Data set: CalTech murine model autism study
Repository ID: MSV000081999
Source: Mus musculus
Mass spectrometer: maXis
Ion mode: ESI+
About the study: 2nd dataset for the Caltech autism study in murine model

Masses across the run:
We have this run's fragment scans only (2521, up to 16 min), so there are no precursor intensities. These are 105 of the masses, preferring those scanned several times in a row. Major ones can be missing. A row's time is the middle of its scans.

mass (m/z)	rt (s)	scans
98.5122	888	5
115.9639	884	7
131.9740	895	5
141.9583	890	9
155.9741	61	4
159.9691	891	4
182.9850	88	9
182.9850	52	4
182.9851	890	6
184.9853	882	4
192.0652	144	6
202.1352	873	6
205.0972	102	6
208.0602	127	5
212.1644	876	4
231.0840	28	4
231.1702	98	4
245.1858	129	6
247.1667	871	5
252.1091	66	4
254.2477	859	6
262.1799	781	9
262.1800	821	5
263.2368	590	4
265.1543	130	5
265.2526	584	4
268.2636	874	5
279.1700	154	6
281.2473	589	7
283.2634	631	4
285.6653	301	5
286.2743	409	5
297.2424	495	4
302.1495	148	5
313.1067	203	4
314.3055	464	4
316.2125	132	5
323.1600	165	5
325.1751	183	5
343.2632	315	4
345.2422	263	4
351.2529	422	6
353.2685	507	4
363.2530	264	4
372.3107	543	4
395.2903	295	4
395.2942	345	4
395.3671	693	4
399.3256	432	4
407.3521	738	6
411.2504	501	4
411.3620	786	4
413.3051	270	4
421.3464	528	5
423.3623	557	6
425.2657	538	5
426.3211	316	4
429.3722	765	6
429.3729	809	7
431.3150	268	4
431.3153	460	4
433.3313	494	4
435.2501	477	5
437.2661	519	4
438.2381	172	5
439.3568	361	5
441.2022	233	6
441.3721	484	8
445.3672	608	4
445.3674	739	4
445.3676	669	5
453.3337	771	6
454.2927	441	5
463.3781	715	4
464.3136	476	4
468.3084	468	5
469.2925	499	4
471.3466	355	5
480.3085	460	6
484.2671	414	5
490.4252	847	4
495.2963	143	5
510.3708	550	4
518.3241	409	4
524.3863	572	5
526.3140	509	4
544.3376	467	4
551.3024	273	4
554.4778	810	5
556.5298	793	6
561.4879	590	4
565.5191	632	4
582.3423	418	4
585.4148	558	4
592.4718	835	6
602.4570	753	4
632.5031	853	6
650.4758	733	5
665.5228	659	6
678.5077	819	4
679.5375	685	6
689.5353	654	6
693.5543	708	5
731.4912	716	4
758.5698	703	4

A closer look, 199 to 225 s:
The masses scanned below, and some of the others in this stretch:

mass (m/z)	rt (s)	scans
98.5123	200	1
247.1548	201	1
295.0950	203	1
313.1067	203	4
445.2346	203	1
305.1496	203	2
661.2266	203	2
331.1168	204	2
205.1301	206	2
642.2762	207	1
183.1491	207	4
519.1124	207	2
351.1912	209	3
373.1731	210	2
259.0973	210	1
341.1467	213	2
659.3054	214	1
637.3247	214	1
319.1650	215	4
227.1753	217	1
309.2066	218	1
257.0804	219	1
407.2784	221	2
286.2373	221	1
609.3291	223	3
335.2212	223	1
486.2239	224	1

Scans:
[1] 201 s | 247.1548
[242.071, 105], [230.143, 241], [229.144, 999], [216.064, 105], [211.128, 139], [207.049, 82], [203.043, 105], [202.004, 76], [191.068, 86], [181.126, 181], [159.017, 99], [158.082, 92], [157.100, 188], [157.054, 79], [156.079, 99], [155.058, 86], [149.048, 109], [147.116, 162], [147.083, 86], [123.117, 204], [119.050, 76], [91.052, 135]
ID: Tentative composition C12H23O5+. This scan alone may not settle the call.

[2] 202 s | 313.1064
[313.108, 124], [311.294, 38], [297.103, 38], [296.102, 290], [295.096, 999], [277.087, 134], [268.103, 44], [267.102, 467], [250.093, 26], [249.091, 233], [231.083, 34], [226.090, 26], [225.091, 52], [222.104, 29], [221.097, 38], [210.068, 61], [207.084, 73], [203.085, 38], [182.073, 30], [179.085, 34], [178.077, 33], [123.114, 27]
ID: Ion formula C18H17O5+; adduct and structure open.
Peak formulas, by exact mass: 313.108: precursor; 295.096: C18H15O4+ loss of H2O; 277.087: C18H13O3+ loss of 2 H2O; 267.102: C17H15O3+ loss of CH2O2; 249.091: C17H13O2+ loss of CH2O2 + H2O; 225.091: C15H13O2+ loss of C3H4O3

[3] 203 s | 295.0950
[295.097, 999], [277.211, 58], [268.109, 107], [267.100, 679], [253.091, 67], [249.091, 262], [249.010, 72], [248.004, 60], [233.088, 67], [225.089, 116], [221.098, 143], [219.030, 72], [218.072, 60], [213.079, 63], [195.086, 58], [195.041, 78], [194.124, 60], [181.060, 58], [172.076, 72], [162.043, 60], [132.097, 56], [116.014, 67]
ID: Tentative composition C18H15O4+. This scan alone may not settle the call.
Peak formulas, by exact mass: 295.097: precursor; 267.100: C17H15O3+ loss of CO; 249.091: C17H13O2+ loss of CH2O2

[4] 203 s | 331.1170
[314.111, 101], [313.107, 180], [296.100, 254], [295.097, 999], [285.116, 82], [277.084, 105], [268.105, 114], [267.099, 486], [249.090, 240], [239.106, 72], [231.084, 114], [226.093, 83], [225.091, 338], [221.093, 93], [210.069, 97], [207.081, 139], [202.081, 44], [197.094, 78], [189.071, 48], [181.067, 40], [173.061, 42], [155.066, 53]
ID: Ion formula C18H19O6+; adduct and structure open. Another ion of the same compound would help confirm this.
Peak formulas, by exact mass: 313.107: C18H17O5+ loss of H2O; 295.097: C18H15O4+ loss of 2 H2O; 249.090: C17H13O2+; 239.106: C16H15O2+ loss of C2H4O4; 225.091: C15H13O2+; 189.071: C15H9+

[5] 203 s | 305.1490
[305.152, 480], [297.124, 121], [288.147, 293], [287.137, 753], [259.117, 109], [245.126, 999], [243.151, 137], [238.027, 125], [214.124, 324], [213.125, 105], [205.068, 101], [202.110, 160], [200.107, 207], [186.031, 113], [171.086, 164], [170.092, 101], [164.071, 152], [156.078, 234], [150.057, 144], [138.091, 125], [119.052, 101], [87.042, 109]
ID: Tentative composition C16H21N2O4+.

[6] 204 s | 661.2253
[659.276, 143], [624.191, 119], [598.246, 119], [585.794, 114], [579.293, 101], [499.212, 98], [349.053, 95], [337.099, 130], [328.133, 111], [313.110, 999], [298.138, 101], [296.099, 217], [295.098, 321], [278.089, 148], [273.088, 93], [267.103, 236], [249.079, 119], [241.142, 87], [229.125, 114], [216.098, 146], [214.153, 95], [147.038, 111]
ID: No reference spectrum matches. No confident formula.

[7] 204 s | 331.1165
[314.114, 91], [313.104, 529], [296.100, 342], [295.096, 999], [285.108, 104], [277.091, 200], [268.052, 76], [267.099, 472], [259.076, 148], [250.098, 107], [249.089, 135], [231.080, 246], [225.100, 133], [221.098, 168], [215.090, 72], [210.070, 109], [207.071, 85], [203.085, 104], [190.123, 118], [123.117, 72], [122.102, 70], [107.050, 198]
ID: Tentative composition C18H19O6+. Another ion of the same compound would help confirm this.

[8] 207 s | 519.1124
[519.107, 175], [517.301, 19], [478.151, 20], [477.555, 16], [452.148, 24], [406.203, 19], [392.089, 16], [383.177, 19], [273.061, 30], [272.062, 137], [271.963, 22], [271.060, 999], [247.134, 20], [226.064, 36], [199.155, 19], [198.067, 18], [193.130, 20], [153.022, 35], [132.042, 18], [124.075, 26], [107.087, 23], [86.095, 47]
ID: Ion formula C24H23O13+; adduct and structure open.
Peak formulas, by exact mass: 519.107: precursor; 271.060: C15H11O5+

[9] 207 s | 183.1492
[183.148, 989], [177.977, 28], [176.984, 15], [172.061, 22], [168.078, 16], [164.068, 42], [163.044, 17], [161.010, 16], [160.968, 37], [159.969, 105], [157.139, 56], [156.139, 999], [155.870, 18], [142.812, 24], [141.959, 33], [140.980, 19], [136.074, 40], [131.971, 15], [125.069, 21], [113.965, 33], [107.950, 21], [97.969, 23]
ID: C10H19N2O+; most likely C10H18N2O as [M+H]+. No structure assigned. This scan alone may not settle the call.
Peak formulas, by exact mass: 183.148: precursor; 156.139: C9H18NO+ loss of HCN

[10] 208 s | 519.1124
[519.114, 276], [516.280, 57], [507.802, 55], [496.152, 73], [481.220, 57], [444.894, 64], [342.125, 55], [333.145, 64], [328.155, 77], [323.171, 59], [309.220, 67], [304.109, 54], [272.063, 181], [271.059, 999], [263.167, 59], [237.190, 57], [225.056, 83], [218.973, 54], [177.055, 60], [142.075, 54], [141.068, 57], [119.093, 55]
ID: Tentative composition C24H23O13+.
Peak formulas, by exact mass: 519.114: precursor; 271.059: C15H11O5+; 177.055: C10H9O3+

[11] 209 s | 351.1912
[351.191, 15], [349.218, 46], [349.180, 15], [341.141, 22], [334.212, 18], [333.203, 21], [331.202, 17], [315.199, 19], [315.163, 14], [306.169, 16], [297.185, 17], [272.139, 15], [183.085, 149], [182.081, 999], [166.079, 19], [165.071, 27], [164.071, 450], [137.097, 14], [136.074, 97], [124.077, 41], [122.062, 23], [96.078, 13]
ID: C18H27N2O5+; most likely C18H26N2O5 as [M+H]+. No structure assigned. This scan alone may not settle the call.
Peak formulas, by exact mass: 351.191: precursor; 182.081: C9H12NO3+; 164.071: C9H10NO2+

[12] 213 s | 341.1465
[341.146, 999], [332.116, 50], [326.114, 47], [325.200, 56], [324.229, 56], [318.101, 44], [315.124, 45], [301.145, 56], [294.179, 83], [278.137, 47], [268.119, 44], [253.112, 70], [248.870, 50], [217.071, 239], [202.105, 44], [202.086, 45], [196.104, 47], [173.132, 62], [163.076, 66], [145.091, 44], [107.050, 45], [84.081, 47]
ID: Tentative composition C17H22N2NaO4+. This scan alone may not settle the call.

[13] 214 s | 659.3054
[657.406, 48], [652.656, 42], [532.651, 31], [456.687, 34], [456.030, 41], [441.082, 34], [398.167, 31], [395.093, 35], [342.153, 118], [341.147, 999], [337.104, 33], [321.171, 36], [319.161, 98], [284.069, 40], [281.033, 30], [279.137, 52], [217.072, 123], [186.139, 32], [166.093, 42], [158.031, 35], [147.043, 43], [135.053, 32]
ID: C34H44N4NaO8+; most likely C17H22N2O4 as [2M+Na]+. No structure assigned. Another ion of the same compound would help confirm this.
Peak formulas, by exact mass: 341.147: C17H22N2NaO4+; 284.069: C19H10NO2+; 279.137: C19H19O2+; 217.072: C10H9N4O2+

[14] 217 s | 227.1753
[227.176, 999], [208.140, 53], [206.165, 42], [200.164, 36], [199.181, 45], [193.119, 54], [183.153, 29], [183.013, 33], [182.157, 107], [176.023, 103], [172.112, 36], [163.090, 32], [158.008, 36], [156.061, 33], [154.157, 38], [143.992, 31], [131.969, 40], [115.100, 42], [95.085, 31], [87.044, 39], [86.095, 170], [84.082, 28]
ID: Tentative composition C12H23N2O2+.

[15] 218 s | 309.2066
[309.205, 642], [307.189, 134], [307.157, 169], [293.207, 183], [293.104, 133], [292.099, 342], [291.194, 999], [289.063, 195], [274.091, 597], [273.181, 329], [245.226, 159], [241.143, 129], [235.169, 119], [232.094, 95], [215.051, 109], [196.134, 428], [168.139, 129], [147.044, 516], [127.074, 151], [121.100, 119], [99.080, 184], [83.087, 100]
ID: Tentative composition C18H29O4+.

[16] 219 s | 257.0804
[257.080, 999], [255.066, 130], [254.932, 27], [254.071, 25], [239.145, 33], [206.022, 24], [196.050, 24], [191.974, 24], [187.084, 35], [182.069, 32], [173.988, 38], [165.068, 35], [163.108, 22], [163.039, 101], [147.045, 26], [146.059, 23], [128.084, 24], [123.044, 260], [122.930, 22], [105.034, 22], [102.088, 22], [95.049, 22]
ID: C15H13O4+; most likely C15H12O4 as [M+H]+. No structure assigned.
Peak formulas, by exact mass: 257.080: precursor; 163.039: C9H7O3+ loss of C6H6O; 123.044: C7H7O2+; 105.034: C7H5O+; 95.049: C6H7O+
Structure candidates for C15H12O4 [M+H]+, most likely first: Demethyl medicarpin, Oc1ccc2c(c1)OC1c3ccc(O)cc3OCC21 0.32; Dihydrodaidzein, O=C1c2ccc(O)cc2OCC1c1ccc(O)cc1 0.18; none of these 0.50

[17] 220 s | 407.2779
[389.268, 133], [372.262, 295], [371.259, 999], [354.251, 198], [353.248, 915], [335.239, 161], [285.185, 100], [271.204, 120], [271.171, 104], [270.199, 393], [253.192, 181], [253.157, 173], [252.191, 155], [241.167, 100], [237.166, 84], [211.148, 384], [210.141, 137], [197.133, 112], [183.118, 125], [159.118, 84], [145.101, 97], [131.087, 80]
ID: Ion formula C24H39O5+; adduct and structure open.

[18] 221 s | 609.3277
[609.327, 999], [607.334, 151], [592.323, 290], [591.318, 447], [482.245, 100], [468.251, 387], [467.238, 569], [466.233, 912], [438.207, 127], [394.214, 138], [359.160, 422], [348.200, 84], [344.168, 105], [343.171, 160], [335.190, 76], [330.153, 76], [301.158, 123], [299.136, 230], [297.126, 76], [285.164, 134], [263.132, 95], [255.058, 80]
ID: C33H45N4O7+; most likely C33H44N4O7 as [M+H]+. No structure assigned.
Peak formulas, by exact mass: 609.327: precursor; 592.323: C33H44N4O6+•; 591.318: C33H43N4O6+ loss of H2O; 468.251: C31H34NO3+; 466.233: C26H32N3O5+; 394.214: C25H30O4+•; 359.160: C19H23N2O5+; 348.200: C16H30NO7+; 301.158: C22H21O+; 299.136: C14H21NO6+•; 297.126: C22H17O+

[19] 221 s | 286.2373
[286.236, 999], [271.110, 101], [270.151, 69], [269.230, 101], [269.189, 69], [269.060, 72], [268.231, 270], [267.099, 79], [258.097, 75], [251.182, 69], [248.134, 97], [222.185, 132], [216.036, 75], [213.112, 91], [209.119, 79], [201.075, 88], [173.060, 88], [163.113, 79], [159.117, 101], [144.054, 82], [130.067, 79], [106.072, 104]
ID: Tentative composition C16H32NO3+.

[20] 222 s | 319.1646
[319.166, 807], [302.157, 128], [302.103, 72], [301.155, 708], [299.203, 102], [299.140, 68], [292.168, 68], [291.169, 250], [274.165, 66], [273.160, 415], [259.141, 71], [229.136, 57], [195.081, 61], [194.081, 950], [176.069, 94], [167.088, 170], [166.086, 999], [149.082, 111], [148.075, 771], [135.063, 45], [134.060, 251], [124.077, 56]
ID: Appears at about the same time as scan 13, and the two masses fit one molecule, C17H22N2O4, as [2M+Na]+ there and [M+H]+ here. That would make the ion C17H23N2O4+.
Peak formulas, by exact mass: 319.166: precursor; 301.155: C17H21N2O3+ loss of H2O; 291.169: C16H23N2O3+ loss of CO; 273.160: C16H21N2O2+ loss of CH2O2; 195.081: C14H11O+; 194.081: C10H12NO3+; 166.086: C9H12NO2+; 148.075: C9H10NO+; 134.060: C8H8NO+

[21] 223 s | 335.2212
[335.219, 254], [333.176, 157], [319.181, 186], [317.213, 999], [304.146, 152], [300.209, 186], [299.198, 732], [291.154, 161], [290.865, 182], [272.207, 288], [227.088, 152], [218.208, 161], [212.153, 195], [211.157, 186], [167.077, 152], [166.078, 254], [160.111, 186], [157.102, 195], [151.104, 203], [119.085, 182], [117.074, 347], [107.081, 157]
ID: Tentative composition C20H31O4+. Much of the strong signal is not assigned to this ion.

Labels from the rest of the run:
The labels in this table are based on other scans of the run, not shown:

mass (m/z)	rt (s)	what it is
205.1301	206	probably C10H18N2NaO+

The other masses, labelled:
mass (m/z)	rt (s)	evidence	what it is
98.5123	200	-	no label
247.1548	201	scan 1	tentatively C12H23O5+
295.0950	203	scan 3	tentatively C18H15O4+
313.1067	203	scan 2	C18H17O5+
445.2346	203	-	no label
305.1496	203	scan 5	tentatively C16H21N2O4+
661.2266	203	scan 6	no label
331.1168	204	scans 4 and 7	probably C18H19O6+
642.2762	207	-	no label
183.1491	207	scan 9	probably C10H18N2O [M+H]+
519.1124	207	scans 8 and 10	C24H23O13+
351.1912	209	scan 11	probably C18H26N2O5 [M+H]+
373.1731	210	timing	probably [M+Na]+ of the molecule that gives 351.1912 (C18H26N2O5)
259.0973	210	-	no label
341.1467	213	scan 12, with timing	probably [M+Na]+ of the molecule that gives 319.1650 (C17H22N2O4)
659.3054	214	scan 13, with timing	probably [2M+Na]+ of the molecule that gives 319.1650 (C17H22N2O4)
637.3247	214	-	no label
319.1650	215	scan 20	probably C17H22N2O4 [M+H]+
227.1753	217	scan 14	tentatively C12H23N2O2+
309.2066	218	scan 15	tentatively C18H29O4+
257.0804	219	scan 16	probably C15H12O4 [M+H]+
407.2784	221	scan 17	probably C24H39O5+
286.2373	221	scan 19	tentatively C16H32NO3+
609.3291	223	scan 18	probably C33H44N4O7 [M+H]+
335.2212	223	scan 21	tentatively C20H31O4+ (the spectrum may be mixed)
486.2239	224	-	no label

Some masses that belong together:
- At 209 s, 2 masses probably come from one molecule, C18H26N2O5: 351.1912 [M+H]+ and 373.1731 [M+Na]+.
- At 215 s, 3 masses probably come from one molecule, C17H22N2O4: 319.1650 [M+H]+, 341.1467 [M+Na]+ and 659.3054 [2M+Na]+.